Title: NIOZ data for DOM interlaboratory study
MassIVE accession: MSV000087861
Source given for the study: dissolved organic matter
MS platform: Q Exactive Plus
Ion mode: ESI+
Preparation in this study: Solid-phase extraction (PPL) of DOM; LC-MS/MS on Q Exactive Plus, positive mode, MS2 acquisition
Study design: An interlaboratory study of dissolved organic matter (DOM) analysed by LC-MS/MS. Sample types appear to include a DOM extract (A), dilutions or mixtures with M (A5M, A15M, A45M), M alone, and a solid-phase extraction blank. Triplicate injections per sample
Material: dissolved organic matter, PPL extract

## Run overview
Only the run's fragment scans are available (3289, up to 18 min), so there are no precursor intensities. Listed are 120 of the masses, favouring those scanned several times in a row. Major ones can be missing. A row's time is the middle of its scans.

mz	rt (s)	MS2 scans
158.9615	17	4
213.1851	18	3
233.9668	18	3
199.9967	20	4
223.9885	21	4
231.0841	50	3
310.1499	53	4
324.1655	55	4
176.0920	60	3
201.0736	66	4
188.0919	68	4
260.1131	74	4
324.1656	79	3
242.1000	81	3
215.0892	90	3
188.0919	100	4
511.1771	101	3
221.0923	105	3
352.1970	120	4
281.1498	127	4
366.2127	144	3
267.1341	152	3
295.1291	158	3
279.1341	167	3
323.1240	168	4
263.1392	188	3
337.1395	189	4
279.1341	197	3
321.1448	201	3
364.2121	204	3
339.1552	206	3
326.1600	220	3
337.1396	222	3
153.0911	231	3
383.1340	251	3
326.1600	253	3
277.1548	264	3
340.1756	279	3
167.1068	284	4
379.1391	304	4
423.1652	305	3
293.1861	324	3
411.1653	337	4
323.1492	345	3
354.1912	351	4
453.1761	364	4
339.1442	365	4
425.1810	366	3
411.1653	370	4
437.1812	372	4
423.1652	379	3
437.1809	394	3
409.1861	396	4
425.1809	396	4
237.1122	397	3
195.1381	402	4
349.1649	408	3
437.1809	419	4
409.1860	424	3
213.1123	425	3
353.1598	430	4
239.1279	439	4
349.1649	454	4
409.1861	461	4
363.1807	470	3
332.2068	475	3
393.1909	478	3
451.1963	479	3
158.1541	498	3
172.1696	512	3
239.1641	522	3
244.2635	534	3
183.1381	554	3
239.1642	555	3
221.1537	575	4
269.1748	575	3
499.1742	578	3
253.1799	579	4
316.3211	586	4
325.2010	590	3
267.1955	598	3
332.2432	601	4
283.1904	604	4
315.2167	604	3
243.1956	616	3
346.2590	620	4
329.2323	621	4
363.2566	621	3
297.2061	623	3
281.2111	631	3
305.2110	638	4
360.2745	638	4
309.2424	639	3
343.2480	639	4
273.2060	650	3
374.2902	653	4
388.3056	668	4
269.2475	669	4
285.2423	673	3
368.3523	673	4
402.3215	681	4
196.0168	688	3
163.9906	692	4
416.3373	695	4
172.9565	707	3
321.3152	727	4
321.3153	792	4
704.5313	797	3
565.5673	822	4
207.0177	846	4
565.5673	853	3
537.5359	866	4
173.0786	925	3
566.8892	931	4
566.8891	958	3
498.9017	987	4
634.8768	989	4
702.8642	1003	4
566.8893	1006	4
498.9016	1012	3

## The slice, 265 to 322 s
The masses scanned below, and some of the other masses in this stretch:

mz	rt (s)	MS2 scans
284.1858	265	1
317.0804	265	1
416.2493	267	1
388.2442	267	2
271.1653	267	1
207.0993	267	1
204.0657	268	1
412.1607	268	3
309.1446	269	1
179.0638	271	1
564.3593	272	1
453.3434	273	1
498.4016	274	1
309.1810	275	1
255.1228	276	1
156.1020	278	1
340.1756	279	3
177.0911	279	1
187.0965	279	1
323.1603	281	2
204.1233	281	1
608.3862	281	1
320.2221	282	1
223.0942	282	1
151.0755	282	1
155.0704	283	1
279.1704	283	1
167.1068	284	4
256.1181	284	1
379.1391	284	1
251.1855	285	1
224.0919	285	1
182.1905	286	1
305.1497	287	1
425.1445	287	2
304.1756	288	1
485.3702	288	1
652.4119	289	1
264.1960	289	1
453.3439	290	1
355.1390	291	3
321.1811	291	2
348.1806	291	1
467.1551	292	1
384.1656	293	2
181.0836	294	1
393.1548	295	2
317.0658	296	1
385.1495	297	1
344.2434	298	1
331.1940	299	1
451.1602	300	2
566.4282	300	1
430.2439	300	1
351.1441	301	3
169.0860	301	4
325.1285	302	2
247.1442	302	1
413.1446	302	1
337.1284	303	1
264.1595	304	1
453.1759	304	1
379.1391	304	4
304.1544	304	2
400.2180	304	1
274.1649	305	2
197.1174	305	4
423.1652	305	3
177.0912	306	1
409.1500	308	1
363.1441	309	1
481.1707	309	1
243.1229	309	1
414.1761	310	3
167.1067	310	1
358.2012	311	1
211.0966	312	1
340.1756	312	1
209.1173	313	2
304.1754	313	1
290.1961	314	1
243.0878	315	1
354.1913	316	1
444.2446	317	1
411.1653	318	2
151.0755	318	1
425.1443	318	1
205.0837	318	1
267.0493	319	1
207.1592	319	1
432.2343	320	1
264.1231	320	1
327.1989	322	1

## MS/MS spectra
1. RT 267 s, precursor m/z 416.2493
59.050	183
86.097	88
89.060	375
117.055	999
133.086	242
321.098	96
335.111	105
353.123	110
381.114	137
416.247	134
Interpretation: [M+NH4]+ of C17H34O10; a weak lead is COC(=O)COCCOCCOCCOCCOCCOCCOCCO or something close to it. Confidence 0.51. Likely class: Carboxylic acids and derivatives.
Peaks:
  m/z 59.050 C3H7O+
  m/z 89.060 C4H9O2+
  m/z 117.055 C5H9O3+
  m/z 133.086 C6H13O3+
  m/z 416.247 C17H38NO10+ (precursor)
Chance of each structure for C17H34O10 [M+NH4]+:
  COC(=O)COCCOCCOCCOCCOCCOCCOCCO, p=38%
  something else, p=62%

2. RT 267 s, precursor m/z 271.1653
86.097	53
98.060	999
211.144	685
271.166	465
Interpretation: Best ion formula, uncertain: C13H23N2O4+. Confidence 0.82. Likely class: Carboxylic acids and derivatives.
Peaks:
  m/z 86.097 C5H12N+
  m/z 98.060 C5H8NO+
  m/z 211.144 C11H19N2O2+ loss of C2H4O2
  m/z 271.166 C13H23N2O4+ (precursor)

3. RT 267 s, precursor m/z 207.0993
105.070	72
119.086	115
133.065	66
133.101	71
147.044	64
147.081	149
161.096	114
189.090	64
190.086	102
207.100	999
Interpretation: Ion C10H16NaO3+, likely [M+Na]+ of C10H16O3; structure open. A better scan would help confirm this. Confidence 0.74.
Peaks:
  m/z 105.070 C8H9+
  m/z 119.086 C9H11+
  m/z 133.065 C9H9O+
  m/z 133.101 C10H13+
  m/z 147.081 C10H11O+
  m/z 189.090 C10H14NaO2+ loss of H2O
  m/z 207.100 C10H16NaO3+ (precursor)

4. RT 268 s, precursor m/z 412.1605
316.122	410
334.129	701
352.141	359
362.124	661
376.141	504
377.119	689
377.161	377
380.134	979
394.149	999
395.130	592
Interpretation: Best ion formula, uncertain: C19H26NO9+.

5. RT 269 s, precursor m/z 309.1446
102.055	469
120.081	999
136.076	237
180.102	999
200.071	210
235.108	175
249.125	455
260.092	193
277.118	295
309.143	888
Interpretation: Mass differences fit CH4O to 277.118, C2H4O2 to 249.125, C5H7NO3 to 180.102. Ranked ion formulas (unconfirmed): C15H21N2O5+, score 0.85. Top candidate: [M+H]+ of C15H20N2O5. If C15H21N2O5+: fragment formulas: 260.092 C14H14NO4+, 249.125 C13H17N2O3+, 235.108 C12H15N2O3+, 200.071 C12H10NO2+, 180.102 C10H14NO2+, 136.076 C8H10NO+, 120.081 C8H10N+, 102.055 C4H8NO2+. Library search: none.

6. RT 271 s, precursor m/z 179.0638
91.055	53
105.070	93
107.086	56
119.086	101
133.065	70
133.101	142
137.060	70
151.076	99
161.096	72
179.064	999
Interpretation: Best ion formula, uncertain: C9H11N2S+. The call may need more than this one scan.

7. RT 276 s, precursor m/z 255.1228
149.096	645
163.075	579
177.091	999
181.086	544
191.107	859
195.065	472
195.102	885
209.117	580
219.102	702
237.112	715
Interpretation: Ion C13H19O5+, likely [M+H]+ of C13H18O5; structure open. Confidence 0.76.
Peaks:
  m/z 149.096 C10H13O+
  m/z 163.075 C10H11O2+ loss of C3H8O3
  m/z 177.091 C11H13O2+ loss of C2H6O3
  m/z 181.086 C10H13O3+ loss of C3H6O2
  m/z 191.107 C12H15O2+ loss of CH2O2 + H2O
  m/z 195.102 C11H15O3+ loss of C2H4O2
  m/z 209.117 C12H17O3+ loss of CH2O2
  m/z 219.102 C13H15O3+ loss of 2 H2O

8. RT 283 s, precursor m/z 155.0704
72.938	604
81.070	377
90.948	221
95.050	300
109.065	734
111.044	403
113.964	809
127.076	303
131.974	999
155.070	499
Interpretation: Ion C8H11O3+, likely [M+H]+ of C8H10O3; structure open.

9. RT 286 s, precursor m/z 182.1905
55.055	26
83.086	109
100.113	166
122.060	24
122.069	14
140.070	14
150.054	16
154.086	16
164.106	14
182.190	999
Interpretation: Composition C12H24N+; not identified further. A better scan would help confirm this. Confidence 0.98.
Peaks:
  m/z 55.055 C4H7+
  m/z 83.086 C6H11+ loss of C6H13N
  m/z 100.113 C6H14N+ loss of C6H10
  m/z 182.190 C12H24N+ (precursor)

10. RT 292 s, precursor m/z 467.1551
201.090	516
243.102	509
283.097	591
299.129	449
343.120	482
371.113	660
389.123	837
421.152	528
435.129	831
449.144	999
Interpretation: Ion C22H27O11+, likely [M+H]+ of C22H26O11; structure open. Confidence 0.84.
Peaks:
  m/z 243.102 C15H15O3+
  m/z 283.097 C17H15O4+
  m/z 299.129 C18H19O4+
  m/z 371.113 C20H19O7+
  m/z 389.123 C20H21O8+ loss of C2H6O3
  m/z 421.152 C21H25O9+ loss of CH2O2
  m/z 435.129 C21H23O10+ loss of CH4O
Chance of each structure for C22H26O11 [M+H]+:
  CC1C(=O)OC2C(O)C34C5CC(C(C)(C)C)C36C(OC(=O)C6OCC=O)OC4(C(=O)O5)C12O, p=9%
  CC(=O)OC1C2OC(=O)C(C)C2(O)C23OC4OC(=O)C(O)C45C(C(C)(C)C)CC(OC2=O)C153, p=8%
  CC(=O)OC1C(=O)OC2CC3C(C)=CC(=O)C(O)C3(C)C3C4(O)OCC23C1(O)C1(CO1)C4O, p=5%
  CC(=O)OC1C(=O)OC2OC34C(=O)OC5CC(C(C)(C)C)C21C53C(O)C1OC(=O)C(C)C14O, p=4%
  something else, p=74%

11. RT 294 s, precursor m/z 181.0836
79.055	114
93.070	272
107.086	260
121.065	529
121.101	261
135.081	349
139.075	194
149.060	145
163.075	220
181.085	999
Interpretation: Best ion formula, uncertain: C8H14NaO3+. Confidence 0.87.
Peaks:
  m/z 79.055 C6H7+
  m/z 93.070 C7H9+
  m/z 107.086 C8H11+
  m/z 121.065 C8H9O+
  m/z 139.075 C8H11O2+
  m/z 181.085 C8H14NaO3+ (precursor)

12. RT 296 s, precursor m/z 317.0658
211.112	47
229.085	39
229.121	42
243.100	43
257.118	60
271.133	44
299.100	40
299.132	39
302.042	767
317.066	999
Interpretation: Composition C16H13O7+; not identified further. Confidence 0.99.
Peaks:
  m/z 302.042 C15H10O7+•
  m/z 317.066 C16H13O7+ (precursor)

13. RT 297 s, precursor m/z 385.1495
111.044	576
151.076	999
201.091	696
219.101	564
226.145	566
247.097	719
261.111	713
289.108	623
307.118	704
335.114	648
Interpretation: Best ion formula, uncertain: C18H25O9+. Confidence 0.84.
Peaks:
  m/z 111.044 C6H7O2+
  m/z 151.076 C9H11O2+
  m/z 201.091 C13H13O2+
  m/z 247.097 C14H15O4+
  m/z 289.108 C16H17O5+
  m/z 307.118 C16H19O6+ loss of C2H6O3
  m/z 335.114 C17H19O7+

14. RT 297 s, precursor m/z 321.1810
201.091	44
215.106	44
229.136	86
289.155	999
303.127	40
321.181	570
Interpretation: Best ion formula, uncertain: C17H25N2O4+. This ion alone may not settle the call.

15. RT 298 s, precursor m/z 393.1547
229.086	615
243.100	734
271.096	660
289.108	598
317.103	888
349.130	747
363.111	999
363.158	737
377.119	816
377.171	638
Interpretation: Best ion formula, uncertain: C20H25O8+. Confidence 0.84.
Peaks:
  m/z 229.086 C14H13O3+
  m/z 289.108 C16H17O5+
  m/z 317.103 C17H17O6+ loss of C3H8O2
  m/z 349.130 C18H21O7+ loss of C2H4O

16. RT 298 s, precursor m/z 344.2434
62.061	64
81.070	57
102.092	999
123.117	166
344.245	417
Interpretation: Ion C18H34NO5+, likely [M+H]+ of C18H33NO5; structure open. Confidence 0.98. Likely class: Fatty Acyls.
Peaks:
  m/z 62.061 C2H8NO+
  m/z 81.070 C6H9+
  m/z 102.092 C5H12NO+
  m/z 123.117 C9H15+
  m/z 344.245 C18H34NO5+ (precursor)
Chance of each structure for C18H33NO5 [M+H]+:
  CCCOC(=O)CCC(=O)OC1CC(C)(C)N(CCO)C(C)(C)C1 (in silico), p=7%
  CC(C)OC(=O)CCC(=O)OC1CC(C)(C)N(CCO)C(C)(C)C1 (in silico), p=4%
  something else, p=89%

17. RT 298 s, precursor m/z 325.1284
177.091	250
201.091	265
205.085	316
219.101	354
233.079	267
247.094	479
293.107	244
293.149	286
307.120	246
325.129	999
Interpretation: Ion C16H21O7+, likely [M+H]+ of C16H20O7; structure open. A better scan would help confirm this. Confidence 0.82.
Peaks:
  m/z 177.091 C11H13O2+
  m/z 201.091 C13H13O2+
  m/z 307.120 C16H19O6+ loss of H2O
  m/z 325.129 C16H21O7+ (precursor)

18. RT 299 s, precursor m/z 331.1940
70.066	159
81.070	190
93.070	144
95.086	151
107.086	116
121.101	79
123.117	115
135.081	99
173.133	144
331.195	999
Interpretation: Small ions: 173.133 C13H17+, 123.117 C9H15+, 121.101 C9H13+, 107.086 C8H11+, 95.086 C7H11+, 93.070 C7H9+, 81.070 C6H9+. No formula scored well. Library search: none.

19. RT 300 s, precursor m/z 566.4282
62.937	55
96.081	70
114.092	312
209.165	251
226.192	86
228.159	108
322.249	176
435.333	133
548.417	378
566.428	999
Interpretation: Tentatively O=C1CCCCCNC(=O)CCCCCNC(=O)CCCCCNC(=O)CCCCCNC(=O)CCCCCN1 (C30H55N5O5, [M+H]+). Confidence 0.58.
Peaks:
  m/z 96.081 C6H10N+
  m/z 114.092 C6H12NO+
  m/z 209.165 C12H21N2O+
  m/z 226.192 C12H24N3O+
  m/z 228.159 C12H22NO3+
  m/z 435.333 C24H43N4O3+
  m/z 548.417 C30H54N5O4+ loss of H2O
  m/z 566.428 C30H56N5O5+ (precursor)
Chance of each structure for C30H55N5O5 [M+H]+:
  O=C1CCCCCNC(=O)CCCCCNC(=O)CCCCCNC(=O)CCCCCNC(=O)CCCCCN1, p=58%
  something else, p=42%

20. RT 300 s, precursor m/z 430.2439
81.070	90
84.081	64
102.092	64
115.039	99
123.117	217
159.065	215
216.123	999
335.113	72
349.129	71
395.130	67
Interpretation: [M+H]+ of C21H35NO8; a weak lead is COC(=O)CCC(=O)OCCN1C(C)(C)CC(OC(=O)CCC(=O)OC)CC1(C)C or something close to it. Confidence 0.52. Likely class: Carboxylic acids and derivatives.
Peaks:
  m/z 81.070 C6H9+
  m/z 84.081 C5H10N+
  m/z 102.092 C5H12NO+
  m/z 115.039 C5H7O3+
  m/z 123.117 C9H15+
  m/z 159.065 C7H11O4+
  m/z 216.123 C10H18NO4+
Chance of each structure for C21H35NO8 [M+H]+:
  COC(=O)CCC(=O)OCCN1C(C)(C)CC(OC(=O)CCC(=O)OC)CC1(C)C, p=27%
  CC1(C)CC(OC(=O)CCCC(=O)O)CC(C)(C)N1CCOC(=O)CCCC(=O)O (in silico), p=3%
  something else, p=70%

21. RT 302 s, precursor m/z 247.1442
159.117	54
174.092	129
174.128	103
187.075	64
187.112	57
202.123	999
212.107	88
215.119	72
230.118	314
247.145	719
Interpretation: Composition C14H19N2O2+; not identified further. Confidence 1.00.
Peaks:
  m/z 159.117 C12H15+ loss of C2H4N2O2
  m/z 174.092 C11H12NO+ loss of C3H7NO
  m/z 174.128 C12H16N+ loss of C2H3NO2
  m/z 187.075 C12H11O2+ loss of C2H8N2
  m/z 187.112 C13H15O+ loss of CH4N2O
  m/z 202.123 C13H16NO+ loss of CH3NO
  m/z 212.107 C14H14NO+ loss of H2O + NH3
  m/z 215.119 C13H15N2O+ loss of CH4O
  m/z 230.118 C14H16NO2+ loss of NH3
  m/z 247.145 C14H19N2O2+ (precursor)

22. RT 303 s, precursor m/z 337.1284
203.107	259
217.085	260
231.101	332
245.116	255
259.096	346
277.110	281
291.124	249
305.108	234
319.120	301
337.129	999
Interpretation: Ion C17H21O7+, likely [M+H]+ of C17H20O7; structure open. Confidence 0.71.
Peaks:
  m/z 203.107 C13H15O2+
  m/z 291.124 C16H19O5+ loss of CH2O2
  m/z 337.129 C17H21O7+ (precursor)

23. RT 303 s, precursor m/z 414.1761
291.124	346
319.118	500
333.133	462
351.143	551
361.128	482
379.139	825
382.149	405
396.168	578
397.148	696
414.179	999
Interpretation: Best ion formula, uncertain: C19H28NO9+.

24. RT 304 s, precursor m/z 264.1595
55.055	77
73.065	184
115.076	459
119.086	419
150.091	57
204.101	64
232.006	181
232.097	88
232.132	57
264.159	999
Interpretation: Composition C15H22NO3+; not identified further. Confidence 0.99.
Peaks:
  m/z 55.055 C4H7+
  m/z 73.065 C4H9O+
  m/z 115.076 C6H11O2+
  m/z 119.086 C9H11+
  m/z 150.091 C9H12NO+
  m/z 264.159 C15H22NO3+ (precursor)

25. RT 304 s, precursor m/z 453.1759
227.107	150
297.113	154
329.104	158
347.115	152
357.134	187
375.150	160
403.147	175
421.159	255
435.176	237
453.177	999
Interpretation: Best ion formula, uncertain: C22H29O10+. A better scan would help confirm this. Confidence 0.79.
Peaks:
  m/z 227.107 C15H15O2+
  m/z 357.134 C20H21O6+
  m/z 453.177 C22H29O10+ (precursor)

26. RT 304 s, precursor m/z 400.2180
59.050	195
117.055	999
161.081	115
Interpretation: Ion C16H34NO10+, likely [M+NH4]+ of C16H30O10; structure open. Confidence 0.97. Likely class: Carboxylic acids and derivatives.
Peaks:
  m/z 59.050 C3H7O+
  m/z 117.055 C5H9O3+
  m/z 161.081 C7H13O4+
Chance of each structure for C16H30O10 [M+NH4]+:
  COC(=O)COCCOCCOCCOCCOCCOCC(=O)OC, p=47%
  O=C(O)CCOCCOCCOCCOCCOCCOCCC(=O)O, p=4%
  something else, p=49%

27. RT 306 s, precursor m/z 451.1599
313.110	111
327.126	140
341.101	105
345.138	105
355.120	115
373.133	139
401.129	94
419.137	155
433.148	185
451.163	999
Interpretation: Best ion formula, uncertain: C22H27O10+. A better scan would help confirm this.

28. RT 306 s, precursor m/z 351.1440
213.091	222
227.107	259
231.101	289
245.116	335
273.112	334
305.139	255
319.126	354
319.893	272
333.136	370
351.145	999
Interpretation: Ion C18H23O7+, likely [M+H]+ of C18H22O7; structure open. Confidence 0.88.
Peaks:
  m/z 213.091 C14H13O2+
  m/z 227.107 C15H15O2+
  m/z 273.112 C16H17O4+ loss of C2H6O3
  m/z 305.139 C17H21O5+ loss of CH2O2
  m/z 351.145 C18H23O7+ (precursor)

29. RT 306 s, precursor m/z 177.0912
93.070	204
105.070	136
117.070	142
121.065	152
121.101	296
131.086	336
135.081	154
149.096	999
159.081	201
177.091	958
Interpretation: Composition C11H13O2+; not identified further. Confidence 1.00.
Peaks:
  m/z 93.070 C7H9+ loss of C4H4O2
  m/z 105.070 C8H9+ loss of C3H4O2
  m/z 117.070 C9H9+ loss of C2H4O2
  m/z 121.065 C8H9O+ loss of C3H4O
  m/z 121.101 C9H13+ loss of C2O2
  m/z 131.086 C10H11+ loss of CH2O2
  m/z 135.081 C9H11O+ loss of C2H2O
  m/z 149.096 C10H13O+ loss of CO
  m/z 159.081 C11H11O+ loss of H2O
  m/z 177.091 C11H13O2+ (precursor)

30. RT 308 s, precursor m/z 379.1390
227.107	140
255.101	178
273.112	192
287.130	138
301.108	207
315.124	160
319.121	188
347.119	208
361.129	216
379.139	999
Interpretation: Composition C19H23O8+; not identified further. Confidence 1.00.
Peaks:
  m/z 227.107 C15H15O2+
  m/z 273.112 C16H17O4+
  m/z 301.108 C17H17O5+ loss of C2H6O3
  m/z 315.124 C18H19O5+ loss of CH2O2 + H2O
  m/z 361.129 C19H21O7+ loss of H2O
  m/z 379.139 C19H23O8+ (precursor)

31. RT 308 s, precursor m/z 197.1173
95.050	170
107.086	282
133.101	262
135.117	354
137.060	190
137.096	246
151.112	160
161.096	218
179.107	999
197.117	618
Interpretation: [M+H]+ of C11H16O3, probably Loliolide, CC1(C)CC(O)CC2(C)OC(=O)C=C12. Confidence 0.70. Likely class: Benzofurans.
Peaks:
  m/z 95.050 C6H7O+
  m/z 107.086 C8H11+ loss of C3H6O3
  m/z 133.101 C10H13+ loss of CH2O2 + H2O
  m/z 135.117 C10H15+ loss of CH2O3
  m/z 137.060 C8H9O2+ loss of C3H8O
  m/z 137.096 C9H13O+ loss of C2H4O2
  m/z 151.112 C10H15O+ loss of CH2O2
  m/z 161.096 C11H13O+ loss of 2 H2O
  m/z 179.107 C11H15O2+ loss of H2O
  m/z 197.117 C11H17O3+ (precursor)
Chance of each structure for C11H16O3 [M+H]+:
  Loliolide, CC1(C)CC(O)CC2(C)OC(=O)C=C12, p=70%
  something else, p=30%

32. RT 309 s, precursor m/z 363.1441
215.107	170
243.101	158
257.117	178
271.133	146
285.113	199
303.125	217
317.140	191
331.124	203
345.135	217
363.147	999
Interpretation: Ion C19H23O7+, likely [M+H]+ of C19H22O7; structure open. Confidence 0.95.
Peaks:
  m/z 215.107 C14H15O2+
  m/z 271.133 C17H19O3+ loss of C2H4O4
  m/z 285.113 C17H17O4+ loss of C2H6O3
  m/z 317.140 C18H21O5+ loss of CH2O2
  m/z 345.135 C19H21O6+ loss of H2O
  m/z 363.147 C19H23O7+ (precursor)

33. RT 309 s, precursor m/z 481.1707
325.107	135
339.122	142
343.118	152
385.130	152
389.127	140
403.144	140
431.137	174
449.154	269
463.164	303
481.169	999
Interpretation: No formula scored well. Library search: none.

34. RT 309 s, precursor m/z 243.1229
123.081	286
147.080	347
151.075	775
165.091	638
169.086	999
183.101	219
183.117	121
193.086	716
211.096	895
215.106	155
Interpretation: Ion C12H19O5+, likely [M+H]+ of C12H18O5; structure open. Confidence 0.96.
Peaks:
  m/z 123.081 C8H11O+
  m/z 147.080 C10H11O+
  m/z 151.075 C9H11O2+ loss of C3H8O3
  m/z 165.091 C10H13O2+ loss of C2H6O3
  m/z 169.086 C9H13O3+ loss of C3H6O2
  m/z 183.101 C10H15O3+ loss of C2H4O2
  m/z 193.086 C11H13O3+
  m/z 211.096 C11H15O4+ loss of CH4O

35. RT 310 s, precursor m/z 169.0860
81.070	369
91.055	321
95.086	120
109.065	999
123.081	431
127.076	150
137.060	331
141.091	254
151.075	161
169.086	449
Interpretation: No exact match. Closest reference: Vanylglycol, COc1cc(C(O)CO)ccc1O ([M+H-H2O]+ 167.0703), shifted by +2.0157 (+H2). Ion formula C9H13O3+. Treat the relationship as a lead only.
Peaks:
  m/z 81.070 C6H9+ loss of C3H4O3
  m/z 91.055 C7H7+ loss of C2H6O3
  m/z 109.065 C7H9O+ loss of C2H4O2
  m/z 123.081 C8H11O+ loss of CH2O2
  m/z 127.076 C7H11O2+ loss of C2H2O
  m/z 137.060 C8H9O2+ loss of CH4O
  m/z 151.075 C9H11O2+ loss of H2O
  m/z 169.086 C9H13O3+ (precursor)

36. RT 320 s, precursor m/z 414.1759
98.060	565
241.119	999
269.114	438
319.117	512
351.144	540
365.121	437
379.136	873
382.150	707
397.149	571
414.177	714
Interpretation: Best ion formula, uncertain: C19H28NO9+.

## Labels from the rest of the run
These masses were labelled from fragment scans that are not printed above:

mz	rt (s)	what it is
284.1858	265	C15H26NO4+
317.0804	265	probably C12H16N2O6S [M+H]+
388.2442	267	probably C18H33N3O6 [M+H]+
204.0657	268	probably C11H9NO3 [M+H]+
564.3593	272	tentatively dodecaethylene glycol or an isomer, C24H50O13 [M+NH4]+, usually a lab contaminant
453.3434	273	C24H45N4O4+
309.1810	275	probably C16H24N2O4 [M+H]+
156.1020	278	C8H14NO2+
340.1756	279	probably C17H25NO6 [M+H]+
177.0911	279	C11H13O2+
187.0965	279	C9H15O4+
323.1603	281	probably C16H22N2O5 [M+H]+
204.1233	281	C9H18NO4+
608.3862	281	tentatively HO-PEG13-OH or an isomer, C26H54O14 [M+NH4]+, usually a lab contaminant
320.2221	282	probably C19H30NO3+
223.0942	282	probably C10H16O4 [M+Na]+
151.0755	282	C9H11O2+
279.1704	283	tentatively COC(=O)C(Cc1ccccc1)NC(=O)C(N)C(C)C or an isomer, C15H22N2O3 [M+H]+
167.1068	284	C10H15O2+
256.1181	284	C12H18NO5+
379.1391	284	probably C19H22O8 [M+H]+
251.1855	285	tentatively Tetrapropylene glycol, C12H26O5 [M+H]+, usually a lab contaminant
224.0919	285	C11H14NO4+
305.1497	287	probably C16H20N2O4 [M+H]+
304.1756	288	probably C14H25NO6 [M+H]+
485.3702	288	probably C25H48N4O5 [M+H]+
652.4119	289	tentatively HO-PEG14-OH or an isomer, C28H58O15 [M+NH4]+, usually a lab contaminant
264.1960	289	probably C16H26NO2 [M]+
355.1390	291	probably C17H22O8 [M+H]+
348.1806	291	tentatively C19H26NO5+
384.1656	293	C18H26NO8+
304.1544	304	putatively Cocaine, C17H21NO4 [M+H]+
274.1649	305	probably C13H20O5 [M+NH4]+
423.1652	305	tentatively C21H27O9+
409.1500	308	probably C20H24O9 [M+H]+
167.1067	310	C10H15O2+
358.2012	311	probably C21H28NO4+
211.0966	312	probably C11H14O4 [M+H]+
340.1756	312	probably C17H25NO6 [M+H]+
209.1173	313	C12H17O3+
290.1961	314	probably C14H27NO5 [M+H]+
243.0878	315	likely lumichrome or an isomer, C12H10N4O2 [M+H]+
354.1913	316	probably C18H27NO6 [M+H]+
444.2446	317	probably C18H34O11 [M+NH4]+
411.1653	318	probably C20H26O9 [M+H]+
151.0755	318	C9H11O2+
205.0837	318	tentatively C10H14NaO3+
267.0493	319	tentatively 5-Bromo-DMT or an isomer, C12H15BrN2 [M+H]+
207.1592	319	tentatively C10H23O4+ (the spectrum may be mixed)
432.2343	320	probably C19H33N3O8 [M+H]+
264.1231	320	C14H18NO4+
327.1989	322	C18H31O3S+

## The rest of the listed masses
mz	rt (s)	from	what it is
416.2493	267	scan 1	tentatively COC(=O)COCCOCCOCCOCCOCCOCCOCCO or an isomer, C17H34O10 [M+NH4]+, usually a lab contaminant
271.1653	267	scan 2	tentatively C13H23N2O4+
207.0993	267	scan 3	probably C10H16O3 [M+Na]+
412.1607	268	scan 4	tentatively C19H26NO9+
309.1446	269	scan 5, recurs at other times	no label (perhaps background, or a peak's tail)
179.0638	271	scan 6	tentatively C9H11N2S+
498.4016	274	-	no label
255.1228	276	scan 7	probably C13H18O5 [M+H]+
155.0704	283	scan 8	probably C8H10O3 [M+H]+
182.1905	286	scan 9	probably C12H24N+
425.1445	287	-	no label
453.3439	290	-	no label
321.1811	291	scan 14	tentatively C17H25N2O4+
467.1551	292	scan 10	probably C22H26O11 [M+H]+
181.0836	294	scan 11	tentatively C8H14NaO3+
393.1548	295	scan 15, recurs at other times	tentatively C20H25O8+ (perhaps background, or a peak's tail)
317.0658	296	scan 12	C16H13O7+
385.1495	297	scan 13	tentatively C18H25O9+
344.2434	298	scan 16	probably C18H33NO5 [M+H]+
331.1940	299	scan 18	no label
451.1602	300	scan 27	tentatively C22H27O10+
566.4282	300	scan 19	tentatively O=C1CCCCCNC(=O)CCCCCNC(=O)CCCCCNC(=O)CCCCCNC(=O)CCCCCN1, C30H55N5O5 [M+H]+, usually a lab contaminant
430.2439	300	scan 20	tentatively COC(=O)CCC(=O)OCCN1C(C)(C)CC(OC(=O)CCC(=O)OC)CC1(C)C or an isomer, C21H35NO8 [M+H]+, usually a lab contaminant
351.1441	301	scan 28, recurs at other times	probably C18H22O7 [M+H]+ (perhaps background, or a peak's tail)
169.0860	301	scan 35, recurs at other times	C9H13O3+ (perhaps background, or a peak's tail)
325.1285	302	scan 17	probably C16H20O7 [M+H]+
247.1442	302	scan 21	C14H19N2O2+
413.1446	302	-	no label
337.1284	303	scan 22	probably C17H20O7 [M+H]+
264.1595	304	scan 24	C15H22NO3+
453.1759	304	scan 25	tentatively C22H29O10+
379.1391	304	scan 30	C19H23O8+
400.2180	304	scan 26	probably C16H30O10 [M+NH4]+
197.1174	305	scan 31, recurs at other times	likely Loliolide, C11H16O3 [M+H]+ (perhaps background, or a peak's tail)
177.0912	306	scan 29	C11H13O2+
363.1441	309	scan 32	probably C19H22O7 [M+H]+
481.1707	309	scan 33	no label
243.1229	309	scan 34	probably C12H18O5 [M+H]+
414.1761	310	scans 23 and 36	tentatively C19H28NO9+
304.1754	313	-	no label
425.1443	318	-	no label